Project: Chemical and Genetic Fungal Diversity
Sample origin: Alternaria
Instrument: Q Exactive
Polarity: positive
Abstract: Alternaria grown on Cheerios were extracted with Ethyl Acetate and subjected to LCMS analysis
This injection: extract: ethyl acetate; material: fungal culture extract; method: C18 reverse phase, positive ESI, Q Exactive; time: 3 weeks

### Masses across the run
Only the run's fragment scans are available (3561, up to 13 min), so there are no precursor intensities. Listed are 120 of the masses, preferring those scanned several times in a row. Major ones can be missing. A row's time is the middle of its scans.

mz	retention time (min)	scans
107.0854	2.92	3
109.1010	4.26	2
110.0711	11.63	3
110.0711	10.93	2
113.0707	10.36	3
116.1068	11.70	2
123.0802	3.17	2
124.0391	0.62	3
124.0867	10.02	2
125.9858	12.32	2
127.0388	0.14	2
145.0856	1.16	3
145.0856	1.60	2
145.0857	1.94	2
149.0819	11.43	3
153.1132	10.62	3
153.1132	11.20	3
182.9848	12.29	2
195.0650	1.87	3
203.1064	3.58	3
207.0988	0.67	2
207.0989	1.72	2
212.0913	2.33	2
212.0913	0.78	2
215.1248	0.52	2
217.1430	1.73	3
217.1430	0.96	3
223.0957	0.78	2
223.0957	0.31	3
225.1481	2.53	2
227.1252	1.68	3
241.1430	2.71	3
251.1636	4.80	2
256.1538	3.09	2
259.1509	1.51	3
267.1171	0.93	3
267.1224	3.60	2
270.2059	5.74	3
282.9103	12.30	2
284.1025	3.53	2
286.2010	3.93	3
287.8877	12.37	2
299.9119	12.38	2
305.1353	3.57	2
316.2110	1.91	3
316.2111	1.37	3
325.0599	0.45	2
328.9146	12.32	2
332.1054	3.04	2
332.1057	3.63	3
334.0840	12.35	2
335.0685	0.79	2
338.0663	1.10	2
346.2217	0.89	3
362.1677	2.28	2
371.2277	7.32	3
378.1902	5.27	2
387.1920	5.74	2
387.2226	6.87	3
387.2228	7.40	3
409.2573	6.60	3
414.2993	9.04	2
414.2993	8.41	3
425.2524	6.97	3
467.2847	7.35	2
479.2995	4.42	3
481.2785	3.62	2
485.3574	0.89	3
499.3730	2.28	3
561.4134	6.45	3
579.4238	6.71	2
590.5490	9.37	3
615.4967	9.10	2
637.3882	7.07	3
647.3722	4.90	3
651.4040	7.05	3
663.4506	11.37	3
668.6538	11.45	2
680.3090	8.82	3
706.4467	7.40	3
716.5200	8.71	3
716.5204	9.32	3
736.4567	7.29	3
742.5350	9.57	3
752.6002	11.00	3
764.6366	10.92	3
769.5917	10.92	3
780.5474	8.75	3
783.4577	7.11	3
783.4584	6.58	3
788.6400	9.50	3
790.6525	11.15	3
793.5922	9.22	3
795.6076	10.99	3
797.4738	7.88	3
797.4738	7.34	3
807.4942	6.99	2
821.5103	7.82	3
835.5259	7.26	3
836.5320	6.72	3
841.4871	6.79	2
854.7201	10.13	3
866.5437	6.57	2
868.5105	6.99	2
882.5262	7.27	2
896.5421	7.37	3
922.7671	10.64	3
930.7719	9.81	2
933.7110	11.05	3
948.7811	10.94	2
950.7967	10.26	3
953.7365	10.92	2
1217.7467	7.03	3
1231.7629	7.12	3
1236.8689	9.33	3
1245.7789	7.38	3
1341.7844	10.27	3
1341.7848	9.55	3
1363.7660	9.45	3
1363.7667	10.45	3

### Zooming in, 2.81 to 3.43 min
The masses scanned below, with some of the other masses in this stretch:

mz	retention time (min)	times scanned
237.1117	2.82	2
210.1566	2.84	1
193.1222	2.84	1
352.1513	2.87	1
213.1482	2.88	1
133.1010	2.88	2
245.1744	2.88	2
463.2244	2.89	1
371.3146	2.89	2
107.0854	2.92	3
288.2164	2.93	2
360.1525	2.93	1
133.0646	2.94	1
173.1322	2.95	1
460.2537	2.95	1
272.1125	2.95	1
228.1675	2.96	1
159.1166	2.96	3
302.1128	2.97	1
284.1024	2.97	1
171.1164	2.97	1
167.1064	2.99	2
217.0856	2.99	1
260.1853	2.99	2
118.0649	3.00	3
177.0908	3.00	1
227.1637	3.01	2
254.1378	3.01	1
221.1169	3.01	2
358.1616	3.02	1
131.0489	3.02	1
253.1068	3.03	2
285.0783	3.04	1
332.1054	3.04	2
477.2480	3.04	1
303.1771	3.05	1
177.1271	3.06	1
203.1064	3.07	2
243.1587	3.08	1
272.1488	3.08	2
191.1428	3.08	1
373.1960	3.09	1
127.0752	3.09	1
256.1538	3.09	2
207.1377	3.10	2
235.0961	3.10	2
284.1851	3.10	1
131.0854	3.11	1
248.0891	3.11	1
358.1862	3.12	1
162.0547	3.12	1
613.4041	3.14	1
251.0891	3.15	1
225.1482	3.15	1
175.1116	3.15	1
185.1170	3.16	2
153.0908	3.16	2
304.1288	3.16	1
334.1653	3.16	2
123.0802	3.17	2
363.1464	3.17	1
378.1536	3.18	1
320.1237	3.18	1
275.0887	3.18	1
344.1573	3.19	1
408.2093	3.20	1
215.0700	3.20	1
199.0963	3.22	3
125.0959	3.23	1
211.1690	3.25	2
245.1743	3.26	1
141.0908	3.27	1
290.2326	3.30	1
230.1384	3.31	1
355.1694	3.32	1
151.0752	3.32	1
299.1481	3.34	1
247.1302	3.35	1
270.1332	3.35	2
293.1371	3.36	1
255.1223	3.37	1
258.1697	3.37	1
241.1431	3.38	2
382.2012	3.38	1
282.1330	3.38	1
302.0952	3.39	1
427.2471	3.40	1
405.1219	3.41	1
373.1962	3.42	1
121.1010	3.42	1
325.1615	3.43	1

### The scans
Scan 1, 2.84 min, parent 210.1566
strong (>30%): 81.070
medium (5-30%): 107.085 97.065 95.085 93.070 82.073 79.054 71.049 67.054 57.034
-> Best ion formula, uncertain: C13H21O2+. What was isolated is the M+1 isotope of that ion.

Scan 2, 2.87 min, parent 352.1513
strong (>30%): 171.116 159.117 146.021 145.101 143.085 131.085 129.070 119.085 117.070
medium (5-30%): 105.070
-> Best ion formula, uncertain: C16H27KNO5+. Another ion of the same compound would help confirm this.
Peak assignments: 105.070 = C8H9+; 117.070 = C9H9+; 119.085 = C9H11+; 129.070 = C10H9+; 131.085 = C10H11+; 143.085 = C11H11+; 145.101 = C11H13+; 146.021 = C3H9KNO3+; 159.117 = C12H15+; 171.116 = C13H15+

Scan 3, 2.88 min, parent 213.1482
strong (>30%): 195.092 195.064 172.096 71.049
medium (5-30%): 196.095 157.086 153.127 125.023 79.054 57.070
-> Best ion formula, uncertain: C12H21O3+. Much of the strong signal is not assigned to this ion.

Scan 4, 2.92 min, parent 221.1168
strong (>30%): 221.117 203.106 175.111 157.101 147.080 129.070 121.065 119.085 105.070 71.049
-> Ion formula C13H17O3+; adduct and structure open.
Peak assignments: 71.049 = C4H7O+; 105.070 = C8H9+; 119.085 = C9H11+; 121.065 = C8H9O+; 129.070 = C10H9+ (C3H8O3 lost); 147.080 = C10H11O+ (C3H6O2 lost); 157.101 = C12H13+ (CH2O2 + H2O lost); 175.111 = C12H15O+ (CH2O2 lost); 203.106 = C13H15O2+ (H2O lost); 221.117 = precursor

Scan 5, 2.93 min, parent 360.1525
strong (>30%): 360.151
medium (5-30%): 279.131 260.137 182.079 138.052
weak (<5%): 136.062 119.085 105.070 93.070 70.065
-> Formula candidates: C16H21F3N3O3+, score 0.87. The first would be C16H20F3N3O3 as [M+H]+. Assuming C16H21F3N3O3+: peaks explained: 279.131 C12H18F3N2O2+, 260.137 C12H17F3N3+, 182.079 C7H11F3NO+, 138.052 C5H7F3N+, 119.085 C9H11+, 105.070 C8H9+, 93.070 C7H9+, 70.065 C4H8N+.

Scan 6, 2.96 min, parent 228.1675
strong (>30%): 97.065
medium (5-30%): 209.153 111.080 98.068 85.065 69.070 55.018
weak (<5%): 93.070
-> No confident match or formula.

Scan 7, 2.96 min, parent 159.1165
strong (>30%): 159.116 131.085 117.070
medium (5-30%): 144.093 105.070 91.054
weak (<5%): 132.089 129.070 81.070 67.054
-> Ion formula C12H15+; adduct and structure open.
Peak assignments: 67.054 = C5H7+ (C7H8 lost); 81.070 = C6H9+ (C6H6 lost); 91.054 = C7H7+ (C5H8 lost); 105.070 = C8H9+ (C4H6 lost); 117.070 = C9H9+ (C3H6 lost); 129.070 = C10H9+ (C2H6 lost); 131.085 = C10H11+ (C2H4 lost); 144.093 = C11H12+•; 159.116 = precursor

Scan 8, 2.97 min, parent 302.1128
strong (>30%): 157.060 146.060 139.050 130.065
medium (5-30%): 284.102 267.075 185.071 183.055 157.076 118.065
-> Ion C15H16N3O4+, likely [M+H]+ of C15H15N3O4; structure open.
Peak assignments: 118.065 = C8H8N+; 130.065 = C9H8N+; 139.050 = C6H7N2O2+; 146.060 = C9H8NO+; 157.060 = C6H9N2O3+; 157.076 = C10H9N2+; 183.055 = C11H7N2O+; 185.071 = C11H9N2O+; 267.075 = C15H11N2O3+ (H2O + NH3 lost); 284.102 = C15H14N3O3+ (H2O lost)

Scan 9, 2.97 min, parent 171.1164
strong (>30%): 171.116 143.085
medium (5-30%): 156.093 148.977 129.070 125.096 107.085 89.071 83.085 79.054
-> Ion formula C13H15+; adduct and structure open.
Peak assignments: 79.054 = C6H7+ (C7H8 lost); 83.085 = C6H11+ (C7H4 lost); 107.085 = C8H11+ (C5H4 lost); 129.070 = C10H9+ (C3H6 lost); 143.085 = C11H11+ (C2H4 lost); 156.093 = C12H12+•; 171.116 = precursor

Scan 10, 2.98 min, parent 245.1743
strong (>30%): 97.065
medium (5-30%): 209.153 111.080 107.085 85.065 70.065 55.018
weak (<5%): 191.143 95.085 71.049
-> Ion C13H25O4+, likely [M+H]+ of C13H24O4; structure open.
Peak assignments: 55.018 = C3H3O+; 71.049 = C4H7O+; 85.065 = C5H9O+; 95.085 = C7H11+; 97.065 = C6H9O+; 107.085 = C8H11+; 111.080 = C7H11O+; 191.143 = C13H19O+ (3 H2O lost); 209.153 = C13H21O2+ (2 H2O lost)

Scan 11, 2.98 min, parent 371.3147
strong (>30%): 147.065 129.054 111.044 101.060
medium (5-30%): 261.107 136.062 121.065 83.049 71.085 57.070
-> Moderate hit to Di(2-ethylhexyl) adipate, C(CCCC(=O)OCC(CC)CCCC)C(=O)OCC(CC)CCCC; C22H42O4 as [M+H]+. The formula is firmer than the structure. Class: Fatty Acyls.
Peak assignments: 57.070 = C4H9+; 71.085 = C5H11+; 101.060 = C5H9O2+; 111.044 = C6H7O2+; 129.054 = C6H9O3+; 147.065 = C6H11O4+

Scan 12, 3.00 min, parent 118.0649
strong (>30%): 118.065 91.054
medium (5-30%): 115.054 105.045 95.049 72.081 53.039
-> Ion formula C8H8N+; adduct and structure open.
Peak assignments: 53.039 = C4H5+ (C4H3N lost); 91.054 = C7H7+ (HCN lost); 118.065 = precursor

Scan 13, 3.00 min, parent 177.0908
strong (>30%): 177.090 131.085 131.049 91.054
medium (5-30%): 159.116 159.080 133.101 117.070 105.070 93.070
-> Ion formula C11H13O2+; adduct and structure open.
Peak assignments: 91.054 = C7H7+ (C4H6O2 lost); 93.070 = C7H9+ (C4H4O2 lost); 105.070 = C8H9+ (C3H4O2 lost); 117.070 = C9H9+ (C2H4O2 lost); 131.049 = C9H7O+ (C2H6O lost); 131.085 = C10H11+ (CH2O2 lost); 133.101 = C10H13+ (CO2 lost); 159.080 = C11H11O+ (H2O lost); 177.090 = precursor

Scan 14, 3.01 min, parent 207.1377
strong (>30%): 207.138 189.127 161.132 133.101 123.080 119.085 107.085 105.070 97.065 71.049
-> Ion formula C13H19O2+; adduct and structure open.
Peak assignments: 71.049 = C4H7O+; 97.065 = C6H9O+; 105.070 = C8H9+; 107.085 = C8H11+; 119.085 = C9H11+ (C4H8O2 lost); 123.080 = C8H11O+ (C5H8O lost); 133.101 = C10H13+ (C3H6O2 lost); 161.132 = C12H17+ (CH2O2 lost); 189.127 = C13H17O+ (H2O lost); 207.138 = precursor

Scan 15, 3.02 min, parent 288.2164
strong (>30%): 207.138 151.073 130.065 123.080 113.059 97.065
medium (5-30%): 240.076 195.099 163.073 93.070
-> Ion formula C15H30NO4+; adduct and structure open.
Peak assignments: 93.070 = C7H9+; 97.065 = C6H9O+; 113.059 = C6H9O2+; 123.080 = C8H11O+; 207.138 = C13H19O2+

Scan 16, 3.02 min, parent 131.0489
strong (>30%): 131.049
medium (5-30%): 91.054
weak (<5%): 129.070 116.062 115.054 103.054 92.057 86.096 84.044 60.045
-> Losses from the precursor: CO to 103.054. By mass alone: 115.054 C9H7+, 103.054 C8H7+, 91.054 C7H7+. Commonly read as 91.054 (benzyl or tropylium), though other structures fit.

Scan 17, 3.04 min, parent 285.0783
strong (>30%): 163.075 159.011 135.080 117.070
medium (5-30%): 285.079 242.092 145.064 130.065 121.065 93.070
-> Ion formula C13H17O5S+; adduct and structure open.
Peak assignments: 93.070 = C7H9+; 117.070 = C9H9+; 121.065 = C8H9O+; 135.080 = C9H11O+; 145.064 = C10H9O+; 159.011 = C6H7O3S+; 163.075 = C10H11O2+; 285.079 = precursor

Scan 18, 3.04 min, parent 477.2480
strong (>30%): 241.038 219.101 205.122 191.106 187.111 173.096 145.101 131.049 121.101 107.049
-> Formula candidates: C26H37O8+, score 0.57. The first would be C26H36O8 as [M+H]+. Assuming C26H37O8+: assigned ions: 219.101 C13H15O3+, 205.122 C13H17O2+, 191.106 C12H15O2+, 187.111 C13H15O+, 173.096 C12H13O+, 145.101 C11H13+, 131.049 C9H7O+, 107.049 C7H7O+.

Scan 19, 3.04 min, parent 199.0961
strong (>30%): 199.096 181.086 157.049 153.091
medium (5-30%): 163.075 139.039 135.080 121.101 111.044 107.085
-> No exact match. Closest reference: Frequentin, CCCC=CC=CC1CC(O)C(O)C(=O)C1C=O ([M+H]+ 253.1434), shifted by -54.0470 (-C4H6). Formula C10H14O4, [M+H]+. The link is tentative.
Peak assignments: 107.085 = C8H11+ (C2H4O4 lost); 111.044 = C6H7O2+ (C4H8O2 lost); 135.080 = C9H11O+ (CH2O2 + H2O lost); 139.039 = C7H7O3+ (C3H8O lost); 153.091 = C9H13O2+ (CH2O2 lost); 157.049 = C7H9O4+ (C3H6 lost); 163.075 = C10H11O2+ (2 H2O lost); 181.086 = C10H13O3+ (H2O lost); 199.096 = precursor

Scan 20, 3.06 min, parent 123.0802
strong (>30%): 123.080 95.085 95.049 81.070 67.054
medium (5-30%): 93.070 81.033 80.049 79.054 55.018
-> Ion formula C8H11O+; adduct and structure open.
Peak assignments: 55.018 = C3H3O+ (C5H8 lost); 67.054 = C5H7+ (C3H4O lost); 79.054 = C6H7+ (C2H4O lost); 81.033 = C5H5O+ (C3H6 lost); 81.070 = C6H9+ (C2H2O lost); 93.070 = C7H9+ (CH2O lost); 95.049 = C6H7O+ (C2H4 lost); 95.085 = C7H11+ (CO lost); 123.080 = precursor

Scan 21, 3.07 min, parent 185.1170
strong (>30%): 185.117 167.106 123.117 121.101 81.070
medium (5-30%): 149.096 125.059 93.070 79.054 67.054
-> Ion C10H17O3+, likely [M+H]+ of C10H16O3; structure open.
Peak assignments: 67.054 = C5H7+; 79.054 = C6H7+; 81.070 = C6H9+; 93.070 = C7H9+ (C3H8O3 lost); 123.117 = C9H15+ (CH2O3 lost); 125.059 = C7H9O2+ (C3H8O lost); 149.096 = C10H13O+ (2 H2O lost); 167.106 = C10H15O2+ (H2O lost); 185.117 = precursor

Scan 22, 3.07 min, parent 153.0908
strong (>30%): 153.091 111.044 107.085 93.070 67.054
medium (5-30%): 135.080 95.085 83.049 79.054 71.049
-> Ion formula C9H13O2+; adduct and structure open.
Peak assignments: 67.054 = C5H7+ (C4H6O2 lost); 71.049 = C4H7O+ (C5H6O lost); 79.054 = C6H7+ (C3H6O2 lost); 83.049 = C5H7O+ (C4H6O lost); 93.070 = C7H9+ (C2H4O2 lost); 95.085 = C7H11+ (C2H2O2 lost); 107.085 = C8H11+ (CH2O2 lost); 111.044 = C6H7O2+ (C3H6 lost); 135.080 = C9H11O+ (H2O lost); 153.091 = precursor

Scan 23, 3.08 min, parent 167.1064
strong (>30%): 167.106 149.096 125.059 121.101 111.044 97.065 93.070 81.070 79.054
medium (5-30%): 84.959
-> Ion formula C10H15O2+; adduct and structure open.
Peak assignments: 79.054 = C6H7+ (C4H8O2 lost); 81.070 = C6H9+ (C4H6O2 lost); 93.070 = C7H9+ (C3H6O2 lost); 97.065 = C6H9O+ (C4H6O lost); 111.044 = C6H7O2+ (C4H8 lost); 125.059 = C7H9O2+ (C3H6 lost); 149.096 = C10H13O+ (H2O lost); 167.106 = precursor

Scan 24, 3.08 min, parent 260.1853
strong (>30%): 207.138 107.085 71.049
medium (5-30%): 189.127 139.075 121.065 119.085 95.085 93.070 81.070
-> Ion C13H26NO4+, likely [M+NH4]+ of C13H22O4; structure open.
Peak assignments: 71.049 = C4H7O+; 81.070 = C6H9+; 93.070 = C7H9+; 95.085 = C7H11+; 107.085 = C8H11+; 119.085 = C9H11+; 121.065 = C8H9O+; 139.075 = C8H11O2+; 189.127 = C13H17O+; 207.138 = C13H19O2+ (2 H2O + NH3 lost)

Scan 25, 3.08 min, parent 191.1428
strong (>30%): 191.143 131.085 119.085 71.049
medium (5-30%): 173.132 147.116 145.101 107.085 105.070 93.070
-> Ion formula C13H19O+; adduct and structure open.
Peak assignments: 71.049 = C4H7O+; 93.070 = C7H9+ (C6H10O lost); 105.070 = C8H9+ (C5H10O lost); 107.085 = C8H11+ (C5H8O lost); 119.085 = C9H11+ (C4H8O lost); 131.085 = C10H11+ (C3H8O lost); 145.101 = C11H13+ (C2H6O lost); 147.116 = C11H15+ (C2H4O lost); 173.132 = C13H17+ (H2O lost); 191.143 = precursor

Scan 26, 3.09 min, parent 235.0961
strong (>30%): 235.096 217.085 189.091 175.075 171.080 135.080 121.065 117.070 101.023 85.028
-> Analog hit: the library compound | CC1C(=O)OC2C3=C(CO)C(=O)C=CC3(C)CCC12 | [M+H]+ | delta -28.0313 | -C2H4. So [M+H]+ of C13H14O4. Treat the relationship as a lead only.
Peak assignments: 117.070 = C9H9+; 121.065 = C8H9O+; 135.080 = C9H11O+; 171.080 = C12H11O+ (CH2O2 + H2O lost); 175.075 = C11H11O2+ (C2H4O2 lost); 189.091 = C12H13O2+ (CH2O2 lost); 217.085 = C13H13O3+ (H2O lost); 235.096 = precursor

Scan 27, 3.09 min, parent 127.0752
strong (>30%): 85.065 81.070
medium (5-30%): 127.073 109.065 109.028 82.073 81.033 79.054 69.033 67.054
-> Ion formula C7H11O2+; adduct and structure open.
Peak assignments: 67.054 = C5H7+ (C2H4O2 lost); 69.033 = C4H5O+ (C3H6O lost); 79.054 = C6H7+ (CH4O2 lost); 81.033 = C5H5O+ (C2H6O lost); 81.070 = C6H9+ (CH2O2 lost); 85.065 = C5H9O+ (C2H2O lost); 109.065 = C7H9O+ (H2O lost)

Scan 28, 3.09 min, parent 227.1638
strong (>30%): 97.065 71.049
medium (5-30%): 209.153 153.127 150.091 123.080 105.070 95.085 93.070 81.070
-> Ion formula C13H23O3+; adduct and structure open.
Peak assignments: 71.049 = C4H7O+; 81.070 = C6H9+; 93.070 = C7H9+; 95.085 = C7H11+; 97.065 = C6H9O+; 105.070 = C8H9+; 123.080 = C8H11O+; 153.127 = C10H17O+ (C3H6O2 lost); 209.153 = C13H21O2+ (H2O lost)

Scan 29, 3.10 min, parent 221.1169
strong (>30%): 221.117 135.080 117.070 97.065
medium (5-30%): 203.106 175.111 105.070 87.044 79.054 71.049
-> Ion formula C13H17O3+; adduct and structure open.
Peak assignments: 71.049 = C4H7O+; 79.054 = C6H7+; 87.044 = C4H7O2+; 97.065 = C6H9O+; 105.070 = C8H9+; 117.070 = C9H9+; 135.080 = C9H11O+ (C4H6O2 lost); 175.111 = C12H15O+ (CH2O2 lost); 203.106 = C13H15O2+ (H2O lost); 221.117 = precursor

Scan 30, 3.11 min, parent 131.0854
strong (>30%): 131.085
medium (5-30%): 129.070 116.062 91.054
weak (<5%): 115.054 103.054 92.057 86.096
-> Precursor ion composition C10H11+; no structure assigned.
Peak assignments: 91.054 = C7H7+ (C3H4 lost); 103.054 = C8H7+ (C2H4 lost); 115.054 = C9H7+ (CH4 lost); 116.062 = C9H8+•; 131.085 = precursor

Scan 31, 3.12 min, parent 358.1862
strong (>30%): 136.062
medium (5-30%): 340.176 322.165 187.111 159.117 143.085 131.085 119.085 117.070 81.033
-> Best ion formula, uncertain: C18H24N5O3+.
Peak assignments: 81.033 = C5H5O+; 117.070 = C9H9+; 119.085 = C9H11+; 131.085 = C10H11+; 136.062 = C5H6N5+; 143.085 = C11H11+; 159.117 = C12H15+; 187.111 = C13H15O+; 322.165 = C18H20N5O+ (2 H2O lost); 340.176 = C18H22N5O2+ (H2O lost)

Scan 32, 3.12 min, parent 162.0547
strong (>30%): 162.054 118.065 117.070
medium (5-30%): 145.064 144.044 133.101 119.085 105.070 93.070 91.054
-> Ion formula C9H8NO2+; adduct and structure open.
Peak assignments: 91.054 = C7H7+ (C2HNO2 lost); 118.065 = C8H8N+ (CO2 lost); 144.044 = C9H6NO+ (H2O lost); 162.054 = precursor

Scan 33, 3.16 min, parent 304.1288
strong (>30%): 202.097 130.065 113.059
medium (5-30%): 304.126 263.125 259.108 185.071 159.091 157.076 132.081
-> Ion formula C15H18N3O4+; adduct and structure open.
Peak assignments: 113.059 = C6H9O2+; 130.065 = C9H8N+; 132.081 = C9H10N+; 157.076 = C10H9N2+; 159.091 = C10H11N2+; 185.071 = C11H9N2O+; 202.097 = C11H12N3O+; 259.108 = C14H15N2O3+ (CH3NO lost); 263.125 = C13H17N3O3+•; 304.126 = precursor

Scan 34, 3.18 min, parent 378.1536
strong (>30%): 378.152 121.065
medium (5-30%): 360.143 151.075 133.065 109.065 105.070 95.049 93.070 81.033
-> Best ion formula, uncertain: C19H24NO7+.
Peak assignments: 81.033 = C5H5O+; 93.070 = C7H9+; 95.049 = C6H7O+; 105.070 = C8H9+; 109.065 = C7H9O+; 121.065 = C8H9O+; 133.065 = C9H9O+; 151.075 = C9H11O2+; 360.143 = C19H22NO6+ (H2O lost); 378.152 = precursor

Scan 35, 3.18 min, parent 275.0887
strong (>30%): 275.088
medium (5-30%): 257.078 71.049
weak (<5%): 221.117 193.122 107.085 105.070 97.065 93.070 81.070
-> Best ion formula, uncertain: C13H16NaO5+.
Peak assignments: 71.049 = C4H7O+; 81.070 = C6H9+; 93.070 = C7H9+; 97.065 = C6H9O+; 105.070 = C8H9+; 107.085 = C8H11+; 257.078 = C13H14NaO4+ (H2O lost); 275.088 = precursor

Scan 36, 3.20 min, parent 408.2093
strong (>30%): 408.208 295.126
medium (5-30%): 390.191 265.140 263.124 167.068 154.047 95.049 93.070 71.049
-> Ion C18H31N3NaO6+, likely [M+Na]+ of C18H31N3O6; structure open.
Peak assignments: 71.049 = C4H7O+; 93.070 = C7H9+; 95.049 = C6H7O+; 154.047 = C5H9NNaO3+; 167.068 = C7H12NaO3+; 263.124 = C10H19N2O6+; 265.140 = C13H22NaO4+; 295.126 = C12H20N2NaO5+; 408.208 = precursor

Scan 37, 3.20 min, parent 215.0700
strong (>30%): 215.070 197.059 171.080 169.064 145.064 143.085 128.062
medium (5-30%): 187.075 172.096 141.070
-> Ion formula C13H11O3+; adduct and structure open.
Peak assignments: 128.062 = C10H8+•; 141.070 = C11H9+ (C2H2O3 lost); 143.085 = C11H11+ (C2O3 lost); 145.064 = C10H9O+ (C3H2O2 lost); 169.064 = C12H9O+ (CH2O2 lost); 171.080 = C12H11O+ (CO2 lost); 187.075 = C12H11O2+ (CO lost); 197.059 = C13H9O2+ (H2O lost); 215.070 = precursor

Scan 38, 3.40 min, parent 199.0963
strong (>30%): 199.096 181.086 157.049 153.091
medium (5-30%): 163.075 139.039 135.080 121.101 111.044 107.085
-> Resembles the [M+H]+ spectrum of Frequentin (CCCC=CC=CC1CC(O)C(O)C(=O)C1C=O, m/z 253.1434); the precursor differs by -C4H6. Likely C10H14O4, observed as [M+H]+. Treat the relationship as a lead only.
Peak assignments: 107.085 = C8H11+ (C2H4O4 lost); 111.044 = C6H7O2+ (C4H8O2 lost); 135.080 = C9H11O+ (CH2O2 + H2O lost); 139.039 = C7H7O3+ (C3H8O lost); 153.091 = C9H13O2+ (CH2O2 lost); 157.049 = C7H9O4+ (C3H6 lost); 163.075 = C10H11O2+ (2 H2O lost); 181.086 = C10H13O3+ (H2O lost); 199.096 = precursor

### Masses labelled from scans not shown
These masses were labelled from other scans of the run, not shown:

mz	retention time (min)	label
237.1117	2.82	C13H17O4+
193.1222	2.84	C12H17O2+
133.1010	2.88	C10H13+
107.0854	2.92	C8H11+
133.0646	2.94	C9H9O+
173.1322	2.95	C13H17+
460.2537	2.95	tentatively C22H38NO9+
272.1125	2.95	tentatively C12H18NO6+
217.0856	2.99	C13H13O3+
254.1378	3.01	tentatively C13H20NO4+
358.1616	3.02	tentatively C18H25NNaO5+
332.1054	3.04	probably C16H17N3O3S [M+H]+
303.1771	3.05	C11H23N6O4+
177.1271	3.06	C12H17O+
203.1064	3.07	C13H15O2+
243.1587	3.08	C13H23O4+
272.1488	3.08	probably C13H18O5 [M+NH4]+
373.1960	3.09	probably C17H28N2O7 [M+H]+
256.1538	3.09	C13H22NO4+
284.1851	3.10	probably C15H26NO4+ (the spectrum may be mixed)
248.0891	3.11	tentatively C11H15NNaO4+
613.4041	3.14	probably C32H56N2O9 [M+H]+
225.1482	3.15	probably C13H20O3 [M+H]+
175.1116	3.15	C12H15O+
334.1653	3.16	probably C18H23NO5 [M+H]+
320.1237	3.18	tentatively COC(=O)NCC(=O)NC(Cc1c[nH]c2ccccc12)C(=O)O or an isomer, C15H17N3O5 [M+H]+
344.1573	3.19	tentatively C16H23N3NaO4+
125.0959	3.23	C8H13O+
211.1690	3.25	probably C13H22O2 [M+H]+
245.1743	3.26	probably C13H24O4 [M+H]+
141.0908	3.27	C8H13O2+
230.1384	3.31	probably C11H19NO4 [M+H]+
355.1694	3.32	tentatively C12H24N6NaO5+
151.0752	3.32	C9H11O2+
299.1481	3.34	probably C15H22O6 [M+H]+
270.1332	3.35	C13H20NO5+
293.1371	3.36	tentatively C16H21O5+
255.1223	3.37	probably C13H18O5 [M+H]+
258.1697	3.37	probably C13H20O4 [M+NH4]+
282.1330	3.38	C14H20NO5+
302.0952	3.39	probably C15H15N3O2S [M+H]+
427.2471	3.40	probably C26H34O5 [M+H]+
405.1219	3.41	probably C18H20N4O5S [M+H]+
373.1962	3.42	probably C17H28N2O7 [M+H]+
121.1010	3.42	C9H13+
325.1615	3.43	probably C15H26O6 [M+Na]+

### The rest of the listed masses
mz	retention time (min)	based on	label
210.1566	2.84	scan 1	perhaps an isotope peak of C13H21O2+
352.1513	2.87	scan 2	tentatively C16H27KNO5+
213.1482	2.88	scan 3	tentatively C12H21O3+ (the spectrum may be mixed)
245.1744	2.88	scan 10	probably C13H24O4 [M+H]+
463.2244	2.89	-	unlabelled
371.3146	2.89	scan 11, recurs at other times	tentatively Di(2-ethylhexyl) adipate or an isomer, C22H42O4 [M+H]+, usually a lab contaminant (perhaps background, or a peak's tail)
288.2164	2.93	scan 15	C15H30NO4+
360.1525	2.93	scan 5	unlabelled
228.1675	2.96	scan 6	unlabelled
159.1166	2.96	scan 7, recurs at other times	C12H15+ (perhaps background, or a peak's tail)
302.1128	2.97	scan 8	probably C15H15N3O4 [M+H]+
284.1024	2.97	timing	probably [M+H-H2O]+ of the molecule that gives 302.1128 (C15H15N3O4)
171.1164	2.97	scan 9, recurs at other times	C13H15+ (perhaps background, or a peak's tail)
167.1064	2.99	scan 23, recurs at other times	C10H15O2+ (perhaps background, or a peak's tail)
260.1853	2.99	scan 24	probably C13H22O4 [M+NH4]+
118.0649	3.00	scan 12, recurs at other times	C8H8N+ (perhaps background, or a peak's tail)
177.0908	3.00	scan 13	C11H13O2+
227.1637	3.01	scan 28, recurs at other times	C13H23O3+ (perhaps background, or a peak's tail)
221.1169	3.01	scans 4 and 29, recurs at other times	C13H17O3+ (perhaps background, or a peak's tail)
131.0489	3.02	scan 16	unlabelled
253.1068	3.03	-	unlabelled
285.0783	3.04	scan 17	C13H17O5S+
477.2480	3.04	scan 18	unlabelled
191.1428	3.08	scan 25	C13H19O+
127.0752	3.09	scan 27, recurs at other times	C7H11O2+ (perhaps background, or a peak's tail)
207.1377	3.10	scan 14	C13H19O2+
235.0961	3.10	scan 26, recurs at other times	probably C13H14O4 [M+H]+ (perhaps background, or a peak's tail)
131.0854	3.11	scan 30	C10H11+
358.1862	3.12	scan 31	tentatively C18H24N5O3+
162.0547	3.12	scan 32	C9H8NO2+
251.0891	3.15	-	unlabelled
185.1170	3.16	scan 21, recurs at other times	probably C10H16O3 [M+H]+ (perhaps background, or a peak's tail)
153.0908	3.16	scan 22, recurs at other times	C9H13O2+ (perhaps background, or a peak's tail)
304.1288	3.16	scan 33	C15H18N3O4+
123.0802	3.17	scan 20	C8H11O+
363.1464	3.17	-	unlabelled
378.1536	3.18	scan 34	tentatively C19H24NO7+
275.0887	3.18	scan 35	tentatively C13H16NaO5+
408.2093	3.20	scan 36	probably C18H31N3O6 [M+Na]+
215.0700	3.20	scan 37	C13H11O3+
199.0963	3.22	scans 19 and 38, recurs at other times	probably C10H14O4 [M+H]+ (perhaps background, or a peak's tail)
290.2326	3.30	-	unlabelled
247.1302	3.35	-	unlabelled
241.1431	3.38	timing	probably [M+H]+ of the molecule that gives 258.1697 (C13H20O4)
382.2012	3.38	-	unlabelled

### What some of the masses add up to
- At 2.97 min, 2 masses probably come from one molecule, C15H15N3O4: 302.1128 [M+H]+ and 284.1024 [M+H-H2O]+.
- At 3.37 min, 2 masses probably come from one molecule, C13H20O4: 258.1697 [M+NH4]+ and 241.1431 [M+H]+.